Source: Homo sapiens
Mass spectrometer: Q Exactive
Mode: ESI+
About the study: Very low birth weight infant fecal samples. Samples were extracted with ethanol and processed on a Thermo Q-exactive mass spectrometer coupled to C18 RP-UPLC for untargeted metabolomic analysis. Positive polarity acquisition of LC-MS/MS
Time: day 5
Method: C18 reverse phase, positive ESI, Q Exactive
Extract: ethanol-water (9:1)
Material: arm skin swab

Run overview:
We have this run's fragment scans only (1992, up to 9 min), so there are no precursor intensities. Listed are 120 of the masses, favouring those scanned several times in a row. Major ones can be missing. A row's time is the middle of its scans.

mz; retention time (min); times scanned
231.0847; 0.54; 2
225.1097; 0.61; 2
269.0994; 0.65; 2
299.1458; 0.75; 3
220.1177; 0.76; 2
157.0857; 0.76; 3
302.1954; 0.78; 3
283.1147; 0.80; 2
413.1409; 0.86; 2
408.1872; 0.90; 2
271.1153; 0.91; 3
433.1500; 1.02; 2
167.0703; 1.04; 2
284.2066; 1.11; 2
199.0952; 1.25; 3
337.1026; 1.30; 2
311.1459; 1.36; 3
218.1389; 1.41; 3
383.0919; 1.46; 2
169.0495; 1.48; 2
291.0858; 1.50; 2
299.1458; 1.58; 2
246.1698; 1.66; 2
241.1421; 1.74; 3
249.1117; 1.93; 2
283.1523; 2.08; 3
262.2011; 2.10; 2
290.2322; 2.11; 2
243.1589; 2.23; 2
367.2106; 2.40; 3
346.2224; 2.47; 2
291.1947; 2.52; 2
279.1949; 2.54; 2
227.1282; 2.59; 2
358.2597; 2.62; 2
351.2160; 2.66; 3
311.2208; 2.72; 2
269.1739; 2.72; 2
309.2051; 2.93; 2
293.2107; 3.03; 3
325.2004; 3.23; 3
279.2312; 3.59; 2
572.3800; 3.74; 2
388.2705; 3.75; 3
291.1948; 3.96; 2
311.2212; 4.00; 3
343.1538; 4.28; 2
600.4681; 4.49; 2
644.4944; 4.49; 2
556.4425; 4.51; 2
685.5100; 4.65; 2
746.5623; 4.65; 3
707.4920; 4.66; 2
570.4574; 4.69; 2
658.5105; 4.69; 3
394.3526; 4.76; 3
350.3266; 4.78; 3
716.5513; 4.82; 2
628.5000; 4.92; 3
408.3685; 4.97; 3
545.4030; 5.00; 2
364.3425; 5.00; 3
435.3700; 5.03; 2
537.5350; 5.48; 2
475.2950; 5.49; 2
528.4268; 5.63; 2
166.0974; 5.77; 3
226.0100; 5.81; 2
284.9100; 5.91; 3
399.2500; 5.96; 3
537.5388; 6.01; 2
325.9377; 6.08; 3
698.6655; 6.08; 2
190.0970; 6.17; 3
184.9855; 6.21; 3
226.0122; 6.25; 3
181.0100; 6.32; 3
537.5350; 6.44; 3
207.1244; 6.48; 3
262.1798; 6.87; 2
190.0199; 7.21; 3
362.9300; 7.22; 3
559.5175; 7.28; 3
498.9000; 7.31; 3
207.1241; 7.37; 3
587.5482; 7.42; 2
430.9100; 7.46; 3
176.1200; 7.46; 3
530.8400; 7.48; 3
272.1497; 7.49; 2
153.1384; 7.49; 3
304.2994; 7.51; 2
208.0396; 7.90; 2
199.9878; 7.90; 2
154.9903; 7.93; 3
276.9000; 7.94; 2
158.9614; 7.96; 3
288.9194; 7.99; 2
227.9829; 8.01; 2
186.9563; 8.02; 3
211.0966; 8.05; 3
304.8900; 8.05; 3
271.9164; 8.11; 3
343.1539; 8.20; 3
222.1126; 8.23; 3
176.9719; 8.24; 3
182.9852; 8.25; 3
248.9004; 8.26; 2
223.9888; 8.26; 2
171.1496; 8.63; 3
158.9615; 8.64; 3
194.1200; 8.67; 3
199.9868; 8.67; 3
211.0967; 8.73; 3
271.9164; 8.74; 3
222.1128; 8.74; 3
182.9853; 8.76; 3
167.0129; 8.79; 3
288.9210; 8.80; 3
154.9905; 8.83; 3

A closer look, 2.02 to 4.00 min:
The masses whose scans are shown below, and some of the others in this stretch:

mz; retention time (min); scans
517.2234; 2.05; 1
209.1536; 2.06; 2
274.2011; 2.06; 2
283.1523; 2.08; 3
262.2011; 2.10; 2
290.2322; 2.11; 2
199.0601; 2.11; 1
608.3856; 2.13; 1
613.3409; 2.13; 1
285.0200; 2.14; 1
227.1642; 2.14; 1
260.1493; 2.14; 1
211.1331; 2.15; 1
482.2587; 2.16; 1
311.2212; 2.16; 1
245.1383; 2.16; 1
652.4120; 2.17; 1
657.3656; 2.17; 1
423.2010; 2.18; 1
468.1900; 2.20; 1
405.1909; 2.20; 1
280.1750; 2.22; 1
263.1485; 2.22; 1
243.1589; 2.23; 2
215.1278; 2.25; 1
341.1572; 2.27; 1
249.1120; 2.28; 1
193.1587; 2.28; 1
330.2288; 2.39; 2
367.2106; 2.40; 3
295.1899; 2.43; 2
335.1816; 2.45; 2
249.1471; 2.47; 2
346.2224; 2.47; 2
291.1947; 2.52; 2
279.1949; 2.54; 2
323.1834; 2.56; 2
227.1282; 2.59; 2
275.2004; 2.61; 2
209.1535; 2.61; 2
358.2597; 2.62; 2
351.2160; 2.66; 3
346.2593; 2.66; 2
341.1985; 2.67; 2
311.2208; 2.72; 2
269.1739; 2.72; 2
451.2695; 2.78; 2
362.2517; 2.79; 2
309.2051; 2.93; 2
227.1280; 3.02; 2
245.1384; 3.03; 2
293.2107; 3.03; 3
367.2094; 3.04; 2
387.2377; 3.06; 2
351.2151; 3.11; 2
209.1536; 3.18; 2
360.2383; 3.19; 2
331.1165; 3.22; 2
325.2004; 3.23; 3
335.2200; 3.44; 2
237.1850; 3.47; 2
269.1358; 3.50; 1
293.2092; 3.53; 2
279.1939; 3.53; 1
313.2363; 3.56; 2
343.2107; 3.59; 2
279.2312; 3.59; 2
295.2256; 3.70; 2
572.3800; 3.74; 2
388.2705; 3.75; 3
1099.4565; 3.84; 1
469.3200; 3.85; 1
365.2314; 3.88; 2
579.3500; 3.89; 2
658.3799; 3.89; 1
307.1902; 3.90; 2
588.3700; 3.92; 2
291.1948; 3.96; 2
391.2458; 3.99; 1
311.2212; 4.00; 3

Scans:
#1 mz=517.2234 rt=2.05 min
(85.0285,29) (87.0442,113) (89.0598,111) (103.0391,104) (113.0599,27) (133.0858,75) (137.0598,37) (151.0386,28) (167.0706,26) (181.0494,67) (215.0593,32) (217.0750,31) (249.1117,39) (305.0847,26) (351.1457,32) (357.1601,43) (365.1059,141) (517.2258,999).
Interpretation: Ion C22H38NaO12+, likely [M+Na]+ of C22H38O12; structure open.
Fragment ions: m/z 517.2258 C22H38NaO12+ precursor; m/z 365.1059 C12H22NaO11+; m/z 305.0847 C10H18NaO9+; m/z 249.1117 C14H17O4+; m/z 181.0494 C9H9O4+; m/z 167.0706 C9H11O3+; m/z 151.0386 C8H7O3+; m/z 137.0598 C8H9O2+; m/z 133.0858 C6H13O3+; m/z 113.0599 C6H9O2+; m/z 103.0391 C4H7O3+; m/z 89.0598 C4H9O2+; m/z 87.0442 C4H7O2+; m/z 85.0285 C4H5O2+

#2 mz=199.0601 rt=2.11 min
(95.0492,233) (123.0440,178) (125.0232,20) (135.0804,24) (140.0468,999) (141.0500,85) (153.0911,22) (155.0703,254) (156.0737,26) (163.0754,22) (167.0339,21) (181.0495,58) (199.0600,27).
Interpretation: Syringic acid, C9H10O5, [M+H]+, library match (level 2). SMILES COc1cc(C(=O)O)cc(OC)c1O. Compound class: Benzenoids / Benzene and substituted derivatives.
Fragment ions: m/z 199.0600 C9H11O5+ precursor; m/z 181.0495 C9H9O4+; m/z 167.0339 C8H7O4+; m/z 155.0703 C8H11O3+; m/z 140.0468 C7H8O3+•; m/z 125.0232 C6H5O3+; m/z 123.0440 C7H7O2+; m/z 95.0492 C6H7O+

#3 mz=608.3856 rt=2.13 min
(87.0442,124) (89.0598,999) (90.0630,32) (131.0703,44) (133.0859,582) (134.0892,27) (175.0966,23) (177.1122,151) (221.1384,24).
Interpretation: Formula C26H54O14, ion [M+NH4]+. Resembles HO-PEG13-OH (OCCOCCOCCOCCOCCOCCOCCOCCOCCOCCOCCOCCOCCO) but not peak for peak; possibly an isomer.
Fragment ions: m/z 221.1384 C10H21O5+; m/z 177.1122 C8H17O4+; m/z 133.0859 C6H13O3+; m/z 89.0598 C4H9O2+; m/z 87.0442 C4H7O2+

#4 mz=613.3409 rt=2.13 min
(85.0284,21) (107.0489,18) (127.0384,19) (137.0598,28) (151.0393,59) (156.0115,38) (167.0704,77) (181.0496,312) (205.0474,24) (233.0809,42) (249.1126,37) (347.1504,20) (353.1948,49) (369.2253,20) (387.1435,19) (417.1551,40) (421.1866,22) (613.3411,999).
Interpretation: Appears at about the same time as scan 3, and the two masses fit one molecule, C26H54O14, as [M+NH4]+ there and [M+Na]+ here. C26H54O14, seen as [M+Na]+; assigned to HO-PEG13-OH, OCCOCCOCCOCCOCCOCCOCCOCCOCCOCCOCCOCCOCCO. Class: Organooxygen compounds. This ion alone may not settle the call.
Fragment ions: m/z 613.3411 C26H54NaO14+ precursor; m/z 249.1126 C14H17O4+; m/z 233.0809 C13H13O4+; m/z 181.0496 C9H9O4+; m/z 167.0704 C9H11O3+; m/z 151.0393 C8H7O3+; m/z 137.0598 C8H9O2+; m/z 127.0384 C6H7O3+; m/z 107.0489 C7H7O+; m/z 85.0284 C4H5O2+

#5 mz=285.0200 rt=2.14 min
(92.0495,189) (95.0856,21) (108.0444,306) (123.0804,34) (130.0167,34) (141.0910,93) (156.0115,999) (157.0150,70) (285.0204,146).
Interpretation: Sulfachloropyridazine, C10H9ClN4O2S, [M+H]+, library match (level 2). SMILES c1cc(S(=O)(=O)Nc2ccc(Cl)nn2)ccc1N Alternative with the same formula: Sulfaclozine (Nc1ccc(S(=O)(=O)Nc2cncc(Cl)n2)cc1). Class: Benzenoids / Benzene and substituted derivatives.
Fragment ions: m/z 285.0204 C10H10ClN4O2S+ precursor; m/z 156.0115 C6H6NO2S+; m/z 130.0167 C4H5ClN3+; m/z 108.0444 C6H6NO+; m/z 92.0495 C6H6N+

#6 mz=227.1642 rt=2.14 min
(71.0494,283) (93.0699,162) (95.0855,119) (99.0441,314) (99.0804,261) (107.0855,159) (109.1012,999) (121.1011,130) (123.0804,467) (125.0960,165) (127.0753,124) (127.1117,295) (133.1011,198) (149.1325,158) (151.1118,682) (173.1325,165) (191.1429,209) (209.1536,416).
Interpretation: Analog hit: 7-methylidene-10-oxo-4-propan-2-ylundec-5-enoic acid | C=C(C=CC(CCC(=O)O)C(C)C)CCC(C)=O | [M+H]+ | delta -26.0157 | -C2H2. (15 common, 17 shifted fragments) Likely C13H22O3, observed as [M+H]+. The formula is firmer than the structure.
Fragment ions: m/z 209.1536 C13H21O2+; m/z 191.1429 C13H19O+; m/z 173.1325 C13H17+; m/z 151.1118 C10H15O+; m/z 149.1325 C11H17+; m/z 133.1011 C10H13+; m/z 127.1117 C8H15O+; m/z 127.0753 C7H11O2+; m/z 121.1011 C9H13+; m/z 109.1012 C8H13+; m/z 107.0855 C8H11+; m/z 99.0441 C5H7O2+; m/z 95.0855 C7H11+; m/z 93.0699 C7H9+; m/z 71.0494 C4H7O+

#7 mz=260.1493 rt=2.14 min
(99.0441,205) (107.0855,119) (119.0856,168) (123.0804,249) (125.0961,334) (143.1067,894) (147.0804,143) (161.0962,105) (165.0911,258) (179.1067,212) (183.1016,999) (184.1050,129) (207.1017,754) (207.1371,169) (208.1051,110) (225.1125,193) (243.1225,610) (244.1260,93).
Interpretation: Ion C12H22NO5+, likely [M+NH4]+ of C12H18O5; structure open.
Fragment ions: m/z 243.1225 C12H19O5+; m/z 225.1125 C12H17O4+; m/z 207.1017 C12H15O3+; m/z 183.1016 C10H15O3+; m/z 179.1067 C11H15O2+; m/z 165.0911 C10H13O2+; m/z 161.0962 C11H13O+; m/z 147.0804 C10H11O+; m/z 143.1067 C8H15O2+; m/z 125.0961 C8H13O+; m/z 119.0856 C9H11+; m/z 107.0855 C8H11+; m/z 99.0441 C5H7O2+

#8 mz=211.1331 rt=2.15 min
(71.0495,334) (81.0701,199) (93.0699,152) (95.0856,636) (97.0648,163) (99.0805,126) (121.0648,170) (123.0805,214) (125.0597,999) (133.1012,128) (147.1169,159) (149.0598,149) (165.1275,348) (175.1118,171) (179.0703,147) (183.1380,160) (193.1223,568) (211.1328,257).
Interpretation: Composition C12H19O3+; not identified further.
Fragment ions: m/z 211.1328 C12H19O3+ precursor; m/z 193.1223 C12H17O2+; m/z 183.1380 C11H19O2+; m/z 175.1118 C12H15O+; m/z 165.1275 C11H17O+; m/z 149.0598 C9H9O2+; m/z 147.1169 C11H15+; m/z 133.1012 C10H13+; m/z 125.0597 C7H9O2+; m/z 121.0648 C8H9O+; m/z 99.0805 C6H11O+; m/z 97.0648 C6H9O+; m/z 95.0856 C7H11+; m/z 93.0699 C7H9+; m/z 81.0701 C6H9+; m/z 71.0495 C4H7O+

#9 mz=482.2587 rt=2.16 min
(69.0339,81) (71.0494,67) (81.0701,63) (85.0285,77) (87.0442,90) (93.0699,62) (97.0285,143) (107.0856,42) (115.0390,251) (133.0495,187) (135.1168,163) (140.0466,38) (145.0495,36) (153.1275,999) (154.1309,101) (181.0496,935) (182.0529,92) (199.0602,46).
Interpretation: Ion C21H40NO11+, likely [M+NH4]+ of C21H36O11; structure open.
Fragment ions: m/z 199.0602 C9H11O5+; m/z 181.0496 C9H9O4+; m/z 153.1275 C10H17O+; m/z 135.1168 C10H15+; m/z 133.0495 C5H9O4+; m/z 115.0390 C5H7O3+; m/z 107.0856 C8H11+; m/z 97.0285 C5H5O2+; m/z 93.0699 C7H9+; m/z 87.0442 C4H7O2+; m/z 85.0285 C4H5O2+; m/z 81.0701 C6H9+; m/z 71.0494 C4H7O+; m/z 69.0339 C4H5O+

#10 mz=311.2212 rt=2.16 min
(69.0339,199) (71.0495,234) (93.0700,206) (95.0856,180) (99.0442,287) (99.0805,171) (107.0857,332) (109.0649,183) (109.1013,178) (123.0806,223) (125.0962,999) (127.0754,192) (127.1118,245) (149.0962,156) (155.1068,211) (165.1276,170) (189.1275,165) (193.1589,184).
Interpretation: Composition C18H31O4+; not identified further.
Fragment ions: m/z 193.1589 C13H21O+; m/z 165.1276 C11H17O+; m/z 155.1068 C9H15O2+; m/z 149.0962 C10H13O+; m/z 127.1118 C8H15O+; m/z 127.0754 C7H11O2+; m/z 125.0962 C8H13O+; m/z 109.1013 C8H13+; m/z 109.0649 C7H9O+; m/z 107.0857 C8H11+; m/z 99.0805 C6H11O+; m/z 99.0442 C5H7O2+; m/z 95.0856 C7H11+; m/z 93.0700 C7H9+; m/z 71.0495 C4H7O+; m/z 69.0339 C4H5O+

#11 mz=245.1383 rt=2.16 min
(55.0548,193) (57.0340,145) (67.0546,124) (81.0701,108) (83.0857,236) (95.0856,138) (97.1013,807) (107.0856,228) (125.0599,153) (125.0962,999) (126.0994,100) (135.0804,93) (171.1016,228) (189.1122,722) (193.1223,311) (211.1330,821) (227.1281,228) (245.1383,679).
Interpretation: Composition C12H21O5+; not identified further.
Fragment ions: m/z 245.1383 C12H21O5+ precursor; m/z 227.1281 C12H19O4+; m/z 189.1122 C9H17O4+; m/z 171.1016 C9H15O3+; m/z 135.0804 C9H11O+; m/z 125.0962 C8H13O+; m/z 125.0599 C7H9O2+; m/z 107.0856 C8H11+; m/z 97.1013 C7H13+; m/z 95.0856 C7H11+; m/z 83.0857 C6H11+; m/z 81.0701 C6H9+; m/z 67.0546 C5H7+; m/z 57.0340 C3H5O+; m/z 55.0548 C4H7+

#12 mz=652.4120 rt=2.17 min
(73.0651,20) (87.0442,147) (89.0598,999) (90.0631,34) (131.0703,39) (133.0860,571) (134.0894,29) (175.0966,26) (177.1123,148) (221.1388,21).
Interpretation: Formula C28H58O15, ion [M+NH4]+. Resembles HO-PEG14-OH (OCCOCCOCCOCCOCCOCCOCCOCCOCCOCCOCCOCCOCCOCCO) but not peak for peak; possibly an isomer.
Fragment ions: m/z 221.1388 C10H21O5+; m/z 177.1123 C8H17O4+; m/z 175.0966 C8H15O4+; m/z 133.0860 C6H13O3+; m/z 131.0703 C6H11O3+; m/z 89.0598 C4H9O2+; m/z 87.0442 C4H7O2+; m/z 73.0651 C4H9O+

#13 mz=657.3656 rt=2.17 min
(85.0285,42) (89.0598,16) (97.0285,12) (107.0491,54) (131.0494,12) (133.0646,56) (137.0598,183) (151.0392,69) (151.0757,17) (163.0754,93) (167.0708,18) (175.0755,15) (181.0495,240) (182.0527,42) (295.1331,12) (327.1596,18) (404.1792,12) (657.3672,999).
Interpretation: Elutes with scan 12, and together they fit one molecule, C28H58O15, as [M+NH4]+ there and [M+Na]+ here. [M+Na]+ of C28H58O15, probably HO-PEG14-OH, OCCOCCOCCOCCOCCOCCOCCOCCOCCOCCOCCOCCOCCOCCO. This scan alone may not settle the call.
Structure candidates for C28H58O15 [M+Na]+, most likely first: HO-PEG14-OH, OCCOCCOCCOCCOCCOCCOCCOCCOCCOCCOCCOCCOCCOCCO: 72%; none of these: 28%
Fragment ions: m/z 657.3672 C28H58NaO15+ precursor; m/z 327.1596 C20H23O4+; m/z 295.1331 C19H19O3+; m/z 181.0495 C9H9O4+; m/z 175.0755 C11H11O2+; m/z 167.0708 C9H11O3+; m/z 163.0754 C10H11O2+; m/z 151.0757 C9H11O2+; m/z 151.0392 C8H7O3+; m/z 137.0598 C8H9O2+; m/z 133.0646 C9H9O+; m/z 131.0494 C9H7O+; m/z 107.0491 C7H7O+; m/z 97.0285 C5H5O2+; m/z 89.0598 C4H9O2+ from *CCOCCO; m/z 85.0285 C4H5O2+

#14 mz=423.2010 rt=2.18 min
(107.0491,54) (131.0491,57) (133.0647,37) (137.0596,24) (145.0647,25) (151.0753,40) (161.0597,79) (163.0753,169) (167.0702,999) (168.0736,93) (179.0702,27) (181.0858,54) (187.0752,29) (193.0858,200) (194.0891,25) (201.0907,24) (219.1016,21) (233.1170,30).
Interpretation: [M+H]+ of C22H30O8; best candidate, uncertain: 5,5'-Dimethoxysecoisolariciresinol, COc1cc(CC(CO)C(CO)Cc2cc(OC)c(O)c(OC)c2)cc(OC)c1O. Class: Dibenzylbutane lignans.
Structure candidates for C22H30O8 [M+H]+, most likely first: 5,5'-Dimethoxysecoisolariciresinol, COc1cc(CC(CO)C(CO)Cc2cc(OC)c(O)c(OC)c2)cc(OC)c1O: 56%; COc1cc(CC(O)C(O)CC(O)CCc2cc(OC)c(O)c(OC)c2)ccc1O: 4%; none of these: 40%
Fragment ions: m/z 193.0858 C11H13O3+; m/z 181.0858 C10H13O3+; m/z 167.0702 C9H11O3+; m/z 163.0753 C10H11O2+; m/z 161.0597 C10H9O2+; m/z 151.0753 C9H11O2+; m/z 131.0491 C9H7O+; m/z 107.0491 C7H7O+

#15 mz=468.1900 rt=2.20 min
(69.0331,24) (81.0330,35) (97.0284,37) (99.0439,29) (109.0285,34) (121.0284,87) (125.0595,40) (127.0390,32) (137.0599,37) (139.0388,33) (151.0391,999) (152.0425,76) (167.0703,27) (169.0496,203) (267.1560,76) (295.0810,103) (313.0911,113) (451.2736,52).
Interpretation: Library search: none. Formula candidates: C21H31N3O7P+ 0.20.

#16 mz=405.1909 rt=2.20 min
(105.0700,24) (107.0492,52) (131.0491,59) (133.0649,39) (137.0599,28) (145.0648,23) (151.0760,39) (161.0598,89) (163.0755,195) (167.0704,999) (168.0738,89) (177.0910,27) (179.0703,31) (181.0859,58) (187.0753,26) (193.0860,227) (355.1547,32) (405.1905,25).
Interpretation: Elutes with scan 14, and the two masses fit one molecule, C22H30O8, as [M+H]+ there and [M+H-H2O]+ here. The ion is then C22H29O7+.
Fragment ions: m/z 405.1905 C22H29O7+ precursor; m/z 193.0860 C11H13O3+; m/z 181.0859 C10H13O3+; m/z 167.0704 C9H11O3+; m/z 163.0755 C10H11O2+; m/z 161.0598 C10H9O2+; m/z 131.0491 C9H7O+; m/z 107.0492 C7H7O+

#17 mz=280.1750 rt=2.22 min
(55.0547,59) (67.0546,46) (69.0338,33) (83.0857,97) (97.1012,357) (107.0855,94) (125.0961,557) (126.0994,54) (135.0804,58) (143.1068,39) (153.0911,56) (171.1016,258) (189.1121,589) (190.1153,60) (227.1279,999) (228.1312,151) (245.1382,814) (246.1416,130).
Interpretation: Ion C12H26NO6+, likely [M+NH4]+ of C12H22O6; structure open.
Fragment ions: m/z 245.1382 C12H21O5+; m/z 227.1279 C12H19O4+; m/z 189.1121 C9H17O4+; m/z 171.1016 C9H15O3+; m/z 153.0911 C9H13O2+; m/z 135.0804 C9H11O+; m/z 125.0961 C8H13O+; m/z 107.0855 C8H11+; m/z 97.1012 C7H13+; m/z 83.0857 C6H11+; m/z 67.0546 C5H7+; m/z 55.0547 C4H7+

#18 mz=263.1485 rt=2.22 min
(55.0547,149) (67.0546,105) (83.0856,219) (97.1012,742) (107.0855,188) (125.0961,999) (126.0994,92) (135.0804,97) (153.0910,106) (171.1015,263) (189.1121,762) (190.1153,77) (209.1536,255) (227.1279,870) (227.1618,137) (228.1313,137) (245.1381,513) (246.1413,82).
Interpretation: Comes out with scan 17, and the two masses fit one molecule, C12H22O6, as [M+NH4]+ there and [M+H]+ here. [M+H]+ of C12H22O6. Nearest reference: MG 9:1;O2; the fit is partial. Compound class: monoacylglycerol.
Fragment ions: m/z 245.1381 C12H21O5+; m/z 227.1279 C12H19O4+; m/z 189.1121 C9H17O4+; m/z 171.1015 C9H15O3+; m/z 153.0910 C9H13O2+; m/z 135.0804 C9H11O+; m/z 125.0961 C8H13O+; m/z 107.0855 C8H11+; m/z 97.1012 C7H13+; m/z 83.0856 C6H11+; m/z 67.0546 C5H7+; m/z 55.0547 C4H7+

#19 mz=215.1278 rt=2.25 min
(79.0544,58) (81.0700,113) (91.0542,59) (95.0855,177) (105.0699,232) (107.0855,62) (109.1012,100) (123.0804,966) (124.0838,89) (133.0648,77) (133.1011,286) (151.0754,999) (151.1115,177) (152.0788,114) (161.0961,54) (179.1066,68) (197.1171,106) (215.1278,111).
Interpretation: Composition C11H19O4+; not identified further.
Fragment ions: m/z 215.1278 C11H19O4+ precursor; m/z 197.1171 C11H17O3+; m/z 179.1066 C11H15O2+; m/z 161.0961 C11H13O+; m/z 151.1115 C10H15O+; m/z 151.0754 C9H11O2+; m/z 133.1011 C10H13+; m/z 133.0648 C9H9O+; m/z 109.1012 C8H13+; m/z 107.0855 C8H11+; m/z 105.0699 C8H9+; m/z 95.0855 C7H11+; m/z 91.0542 C7H7+; m/z 81.0700 C6H9+; m/z 79.0544 C6H7+

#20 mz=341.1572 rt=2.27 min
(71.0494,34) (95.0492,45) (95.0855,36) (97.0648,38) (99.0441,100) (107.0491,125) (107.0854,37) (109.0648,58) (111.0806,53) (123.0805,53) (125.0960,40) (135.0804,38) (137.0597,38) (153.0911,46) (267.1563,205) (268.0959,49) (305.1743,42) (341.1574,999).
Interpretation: Composition C15H26NaO7+; not identified further. This ion alone may not settle the call.
Fragment ions: m/z 341.1574 C15H26NaO7+ precursor; m/z 267.1563 C13H24NaO4+; m/z 153.0911 C9H13O2+; m/z 137.0597 C8H9O2+; m/z 135.0804 C9H11O+; m/z 125.0960 C8H13O+; m/z 111.0806 C7H11O+; m/z 109.0648 C7H9O+; m/z 107.0854 C8H11+; m/z 107.0491 C7H7O+; m/z 99.0441 C5H7O2+; m/z 97.0648 C6H9O+; m/z 95.0855 C7H11+; m/z 95.0492 C6H7O+; m/z 71.0494 C4H7O+

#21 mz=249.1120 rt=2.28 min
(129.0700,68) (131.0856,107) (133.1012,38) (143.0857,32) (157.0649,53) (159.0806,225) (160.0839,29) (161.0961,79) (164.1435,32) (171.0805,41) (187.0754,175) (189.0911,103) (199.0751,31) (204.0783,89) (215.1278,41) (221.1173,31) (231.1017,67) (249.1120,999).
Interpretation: Composition C14H17O4+; not identified further.
Fragment ions: m/z 249.1120 C14H17O4+ precursor; m/z 231.1017 C14H15O3+; m/z 221.1173 C13H17O3+; m/z 204.0783 C12H12O3+•; m/z 199.0751 C13H11O2+; m/z 189.0911 C12H13O2+; m/z 187.0754 C12H11O2+; m/z 171.0805 C12H11O+; m/z 161.0961 C11H13O+; m/z 159.0806 C11H11O+; m/z 157.0649 C11H9O+; m/z 143.0857 C11H11+; m/z 133.1012 C10H13+; m/z 131.0856 C10H11+; m/z 129.0700 C10H9+

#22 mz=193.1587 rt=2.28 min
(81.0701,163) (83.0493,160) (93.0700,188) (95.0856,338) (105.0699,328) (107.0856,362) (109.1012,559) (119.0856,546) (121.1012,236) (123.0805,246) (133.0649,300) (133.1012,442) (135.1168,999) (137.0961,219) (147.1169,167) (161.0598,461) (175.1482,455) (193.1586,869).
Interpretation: Composition C13H21O+; not identified further.
Fragment ions: m/z 193.1586 C13H21O+ precursor; m/z 175.1482 C13H19+; m/z 147.1169 C11H15+; m/z 137.0961 C9H13O+; m/z 135.1168 C10H15+; m/z 133.1012 C10H13+; m/z 121.1012 C9H13+; m/z 119.0856 C9H11+; m/z 109.1012 C8H13+; m/z 107.0856 C8H11+; m/z 105.0699 C8H9+; m/z 95.0856 C7H11+; m/z 93.0700 C7H9+; m/z 83.0493 C5H7O+; m/z 81.0701 C6H9+

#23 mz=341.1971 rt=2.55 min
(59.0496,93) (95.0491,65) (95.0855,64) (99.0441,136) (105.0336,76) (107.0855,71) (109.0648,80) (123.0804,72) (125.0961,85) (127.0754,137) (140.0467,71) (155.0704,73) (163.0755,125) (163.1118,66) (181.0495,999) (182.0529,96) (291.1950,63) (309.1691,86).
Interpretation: Ion C18H29O6+, likely [M+H]+ of C18H28O6; structure open. This scan alone may not settle the call.
Fragment ions: m/z 309.1691 C17H25O5+; m/z 181.0495 C9H9O4+; m/z 163.1118 C11H15O+; m/z 163.0755 C10H11O2+; m/z 155.0704 C8H11O3+; m/z 127.0754 C7H11O2+; m/z 125.0961 C8H13O+; m/z 109.0648 C7H9O+; m/z 107.0855 C8H11+; m/z 105.0336 C7H5O+; m/z 99.0441 C5H7O2+; m/z 95.0855 C7H11+; m/z 95.0491 C6H7O+; m/z 59.0496 C3H7O+

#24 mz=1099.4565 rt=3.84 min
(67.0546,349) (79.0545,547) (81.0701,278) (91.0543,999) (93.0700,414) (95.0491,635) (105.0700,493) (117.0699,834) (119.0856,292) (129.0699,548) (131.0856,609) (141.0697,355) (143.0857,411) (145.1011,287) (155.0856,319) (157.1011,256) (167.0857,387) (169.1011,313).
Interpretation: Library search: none. No formula scored well. By mass alone: 169.1011 C13H13+, 157.1011 C12H13+, 155.0856 C12H11+, 145.1011 C11H13+, 143.0857 C11H11+, 141.0697 C11H9+, 131.0856 C10H11+, 129.0699 C10H9+, 119.0856 C9H11+, 117.0699 C9H9+, 105.0700 C8H9+, 95.0491 C6H7O+, 93.0700 C7H9+, 91.0543 C7H7+, 81.0701 C6H9+, 79.0545 C6H7+, 67.0546 C5H7+. Possible markers: 91.0543 (benzyl or tropylium).

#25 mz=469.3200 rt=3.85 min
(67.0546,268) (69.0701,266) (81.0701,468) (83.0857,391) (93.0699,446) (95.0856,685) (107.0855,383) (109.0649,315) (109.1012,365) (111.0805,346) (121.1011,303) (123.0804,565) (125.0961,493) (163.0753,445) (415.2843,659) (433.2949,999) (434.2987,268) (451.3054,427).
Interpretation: Ion C23H49O7S+, likely [M+H]+ of C23H48O7S; structure open. This scan alone may not settle the call.
Structure candidates for C23H48O7S [M+H]+, most likely first: OCCOCCOCCOCCOCCOCCOCCCCCCCCCCCS: 30%; CCCCCCCCCCC(S)OCCOCCOCCOCCOCCOCCO: 3%; none of these: 67%
Fragment ions: m/z 163.0753 C10H11O2+; m/z 125.0961 C8H13O+; m/z 121.1011 C9H13+; m/z 111.0805 C7H11O+; m/z 109.1012 C8H13+; m/z 109.0649 C7H9O+; m/z 107.0855 C8H11+; m/z 95.0856 C7H11+; m/z 93.0699 C7H9+; m/z 83.0857 C6H11+; m/z 81.0701 C6H9+; m/z 69.0701 C5H9+; m/z 67.0546 C5H7+

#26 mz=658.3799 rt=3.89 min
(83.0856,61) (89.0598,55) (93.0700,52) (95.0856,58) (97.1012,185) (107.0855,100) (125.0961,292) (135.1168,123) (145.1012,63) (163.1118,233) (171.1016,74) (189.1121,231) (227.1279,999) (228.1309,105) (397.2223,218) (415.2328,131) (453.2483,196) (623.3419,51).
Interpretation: Ion C33H56NO12+, likely [M+NH4]+ of C33H52O12; structure open. This scan alone may not settle the call.
Fragment ions: m/z 623.3419 C33H51O11+; m/z 453.2483 C24H37O8+; m/z 415.2328 C21H35O8+; m/z 397.2223 C21H33O7+; m/z 227.1279 C12H19O4+; m/z 189.1121 C9H17O4+; m/z 171.1016 C9H15O3+; m/z 163.1118 C11H15O+; m/z 145.1012 C11H13+; m/z 135.1168 C10H15+; m/z 125.0961 C8H13O+; m/z 107.0855 C8H11+; m/z 97.1012 C7H13+; m/z 95.0856 C7H11+; m/z 93.0700 C7H9+; m/z 89.0598 C4H9O2+; m/z 83.0856 C6H11+

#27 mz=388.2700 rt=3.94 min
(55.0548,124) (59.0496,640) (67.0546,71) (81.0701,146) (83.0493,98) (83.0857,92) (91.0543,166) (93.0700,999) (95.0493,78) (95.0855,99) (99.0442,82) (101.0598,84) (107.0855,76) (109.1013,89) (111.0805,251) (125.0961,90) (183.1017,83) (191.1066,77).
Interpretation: Ion C20H38NO6+, likely [M+NH4]+ of C20H34O6; structure open.
Fragment ions: m/z 191.1066 C12H15O2+; m/z 183.1017 C10H15O3+; m/z 125.0961 C8H13O+; m/z 111.0805 C7H11O+; m/z 109.1013 C8H13+; m/z 107.0855 C8H11+; m/z 101.0598 C5H9O2+; m/z 99.0442 C5H7O2+; m/z 95.0855 C7H11+; m/z 95.0493 C6H7O+; m/z 93.0700 C7H9+; m/z 91.0543 C7H7+; m/z 83.0857 C6H11+; m/z 83.0493 C5H7O+; m/z 81.0701 C6H9+; m/z 67.0546 C5H7+; m/z 59.0496 C3H7O+; m/z 55.0548 C4H7+

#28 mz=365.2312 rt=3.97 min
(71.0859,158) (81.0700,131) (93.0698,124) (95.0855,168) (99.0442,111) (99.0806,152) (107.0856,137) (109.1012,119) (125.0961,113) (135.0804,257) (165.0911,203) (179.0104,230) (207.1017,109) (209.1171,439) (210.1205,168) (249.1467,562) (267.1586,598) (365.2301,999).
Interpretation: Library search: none. No formula scored well. By mass alone: 135.0804 C9H11O+, 125.0961 C8H13O+, 109.1012 C8H13+, 107.0856 C8H11+, 99.0806 C6H11O+, 99.0442 C5H7O2+, 95.0855 C7H11+, 93.0698 C7H9+, 81.0700 C6H9+, 71.0859 C5H11+.

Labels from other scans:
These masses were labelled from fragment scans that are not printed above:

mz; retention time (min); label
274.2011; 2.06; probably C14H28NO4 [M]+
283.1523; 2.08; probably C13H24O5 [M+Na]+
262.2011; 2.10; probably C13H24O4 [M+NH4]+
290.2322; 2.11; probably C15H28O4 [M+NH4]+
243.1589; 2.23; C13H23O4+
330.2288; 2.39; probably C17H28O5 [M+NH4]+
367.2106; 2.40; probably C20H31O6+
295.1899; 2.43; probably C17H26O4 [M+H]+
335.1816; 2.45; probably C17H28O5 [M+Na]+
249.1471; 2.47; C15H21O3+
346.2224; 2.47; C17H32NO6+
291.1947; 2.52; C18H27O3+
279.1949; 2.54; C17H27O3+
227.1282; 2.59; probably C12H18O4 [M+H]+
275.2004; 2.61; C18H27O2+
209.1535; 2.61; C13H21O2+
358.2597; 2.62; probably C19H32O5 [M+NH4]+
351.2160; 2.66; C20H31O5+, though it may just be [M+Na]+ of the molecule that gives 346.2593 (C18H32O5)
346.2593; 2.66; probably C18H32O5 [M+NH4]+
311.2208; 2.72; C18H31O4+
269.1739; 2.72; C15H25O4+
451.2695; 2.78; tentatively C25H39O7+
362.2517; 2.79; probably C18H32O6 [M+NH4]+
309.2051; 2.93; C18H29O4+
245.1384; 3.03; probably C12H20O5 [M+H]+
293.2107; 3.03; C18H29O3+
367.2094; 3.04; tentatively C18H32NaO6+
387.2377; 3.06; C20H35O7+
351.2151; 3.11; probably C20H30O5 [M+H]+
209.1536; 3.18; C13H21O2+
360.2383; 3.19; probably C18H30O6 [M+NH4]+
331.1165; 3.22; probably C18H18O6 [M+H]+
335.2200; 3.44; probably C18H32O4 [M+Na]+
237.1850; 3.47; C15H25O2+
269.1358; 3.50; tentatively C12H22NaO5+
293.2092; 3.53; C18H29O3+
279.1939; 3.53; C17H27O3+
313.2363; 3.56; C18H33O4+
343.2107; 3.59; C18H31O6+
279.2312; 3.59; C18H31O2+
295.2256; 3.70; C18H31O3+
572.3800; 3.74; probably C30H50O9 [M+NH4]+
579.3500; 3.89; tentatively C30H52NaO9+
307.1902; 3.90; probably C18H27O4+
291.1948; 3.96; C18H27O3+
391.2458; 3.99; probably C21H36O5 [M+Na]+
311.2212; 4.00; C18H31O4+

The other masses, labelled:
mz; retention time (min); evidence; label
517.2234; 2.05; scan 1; probably C22H38O12 [M+Na]+
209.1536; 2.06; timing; probably [M+H-2H2O]+ of the molecule that gives 262.2011 (C13H24O4)
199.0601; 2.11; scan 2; putatively Syringic acid, C9H10O5 [M+H]+
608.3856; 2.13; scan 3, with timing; probably [M+NH4]+ of the molecule that gives 613.3409 (likely HO-PEG13-OH), usually a lab contaminant
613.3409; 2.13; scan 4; likely HO-PEG13-OH, C26H54O14 [M+Na]+, usually a lab contaminant
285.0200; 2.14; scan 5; putatively Sulfachloropyridazine or an isomer, C10H9ClN4O2S [M+H]+, often an added standard
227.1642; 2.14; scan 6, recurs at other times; probably C13H22O3 [M+H]+ (perhaps background, or a peak's tail)
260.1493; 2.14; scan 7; probably C12H18O5 [M+NH4]+
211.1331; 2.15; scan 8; C12H19O3+
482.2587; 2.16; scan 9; probably C21H36O11 [M+NH4]+
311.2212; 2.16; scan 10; C18H31O4+
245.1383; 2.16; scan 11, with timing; probably [M+H-H2O]+ of the molecule that gives 263.1485 (tentatively MG 9:1;O2 or an isomer)
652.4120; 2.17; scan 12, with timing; probably [M+NH4]+ of the molecule that gives 657.3656 (likely HO-PEG14-OH), usually a lab contaminant
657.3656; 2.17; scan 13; likely HO-PEG14-OH, C28H58O15 [M+Na]+, usually a lab contaminant
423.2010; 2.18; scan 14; tentatively 5,5'-Dimethoxysecoisolariciresinol, C22H30O8 [M+H]+
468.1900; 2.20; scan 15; not assigned
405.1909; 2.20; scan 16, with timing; probably [M+H-H2O]+ of the molecule that gives 423.2010 (tentatively 5,5'-Dimethoxysecoisolariciresinol)
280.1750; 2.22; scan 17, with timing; probably [M+NH4]+ of the molecule that gives 263.1485 (tentatively MG 9:1;O2 or an isomer)
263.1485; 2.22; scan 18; tentatively MG 9:1;O2 or an isomer, C12H22O6 [M+H]+
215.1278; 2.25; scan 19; C11H19O4+
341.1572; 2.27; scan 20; probably C15H26NaO7+
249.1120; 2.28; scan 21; C14H17O4+
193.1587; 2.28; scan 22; C13H21O+
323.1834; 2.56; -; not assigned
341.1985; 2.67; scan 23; probably C18H28O6 [M+H]+
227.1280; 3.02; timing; probably [M+H-H2O]+ of the molecule that gives 245.1384 (C12H20O5)
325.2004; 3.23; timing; probably [M+H-H2O]+ of the molecule that gives 360.2383 (C18H30O6)
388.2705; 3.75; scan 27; probably C20H34O6 [M+NH4]+
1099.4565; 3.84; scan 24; not assigned
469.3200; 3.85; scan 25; probably C23H48O7S [M+H]+
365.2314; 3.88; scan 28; not assigned
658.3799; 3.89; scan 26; probably C33H52O12 [M+NH4]+
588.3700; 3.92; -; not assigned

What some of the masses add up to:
- At 2.10 min, 2 masses probably come from one molecule, C13H24O4: 262.2011 [M+NH4]+ and 209.1536 [M+H-2H2O]+.
- At 2.13 min, 2 masses probably come from one molecule, likely HO-PEG13-OH (C26H54O14), usually a lab contaminant: 613.3409 [M+Na]+ and 608.3856 [M+NH4]+.
- At 2.17 min, 2 masses probably come from one molecule, likely HO-PEG14-OH (C28H58O15), usually a lab contaminant: 657.3656 [M+Na]+ and 652.4120 [M+NH4]+.
- At 2.18 min, 2 masses probably come from one molecule, tentatively 5,5'-Dimethoxysecoisolariciresinol (C22H30O8): 423.2010 [M+H]+ and 405.1909 [M+H-H2O]+.
- At 2.22 min, 3 masses probably come from one molecule, tentatively MG 9:1;O2 or an isomer (C12H22O6): 263.1485 [M+H]+, 280.1750 [M+NH4]+ and 245.1383 [M+H-H2O]+.
- At 3.03 min, 2 masses probably come from one molecule, C12H20O5: 245.1384 [M+H]+ and 227.1280 [M+H-H2O]+.
- At 3.19 min, 2 masses probably come from one molecule, C18H30O6: 360.2383 [M+NH4]+ and 325.2004 [M+H-H2O]+.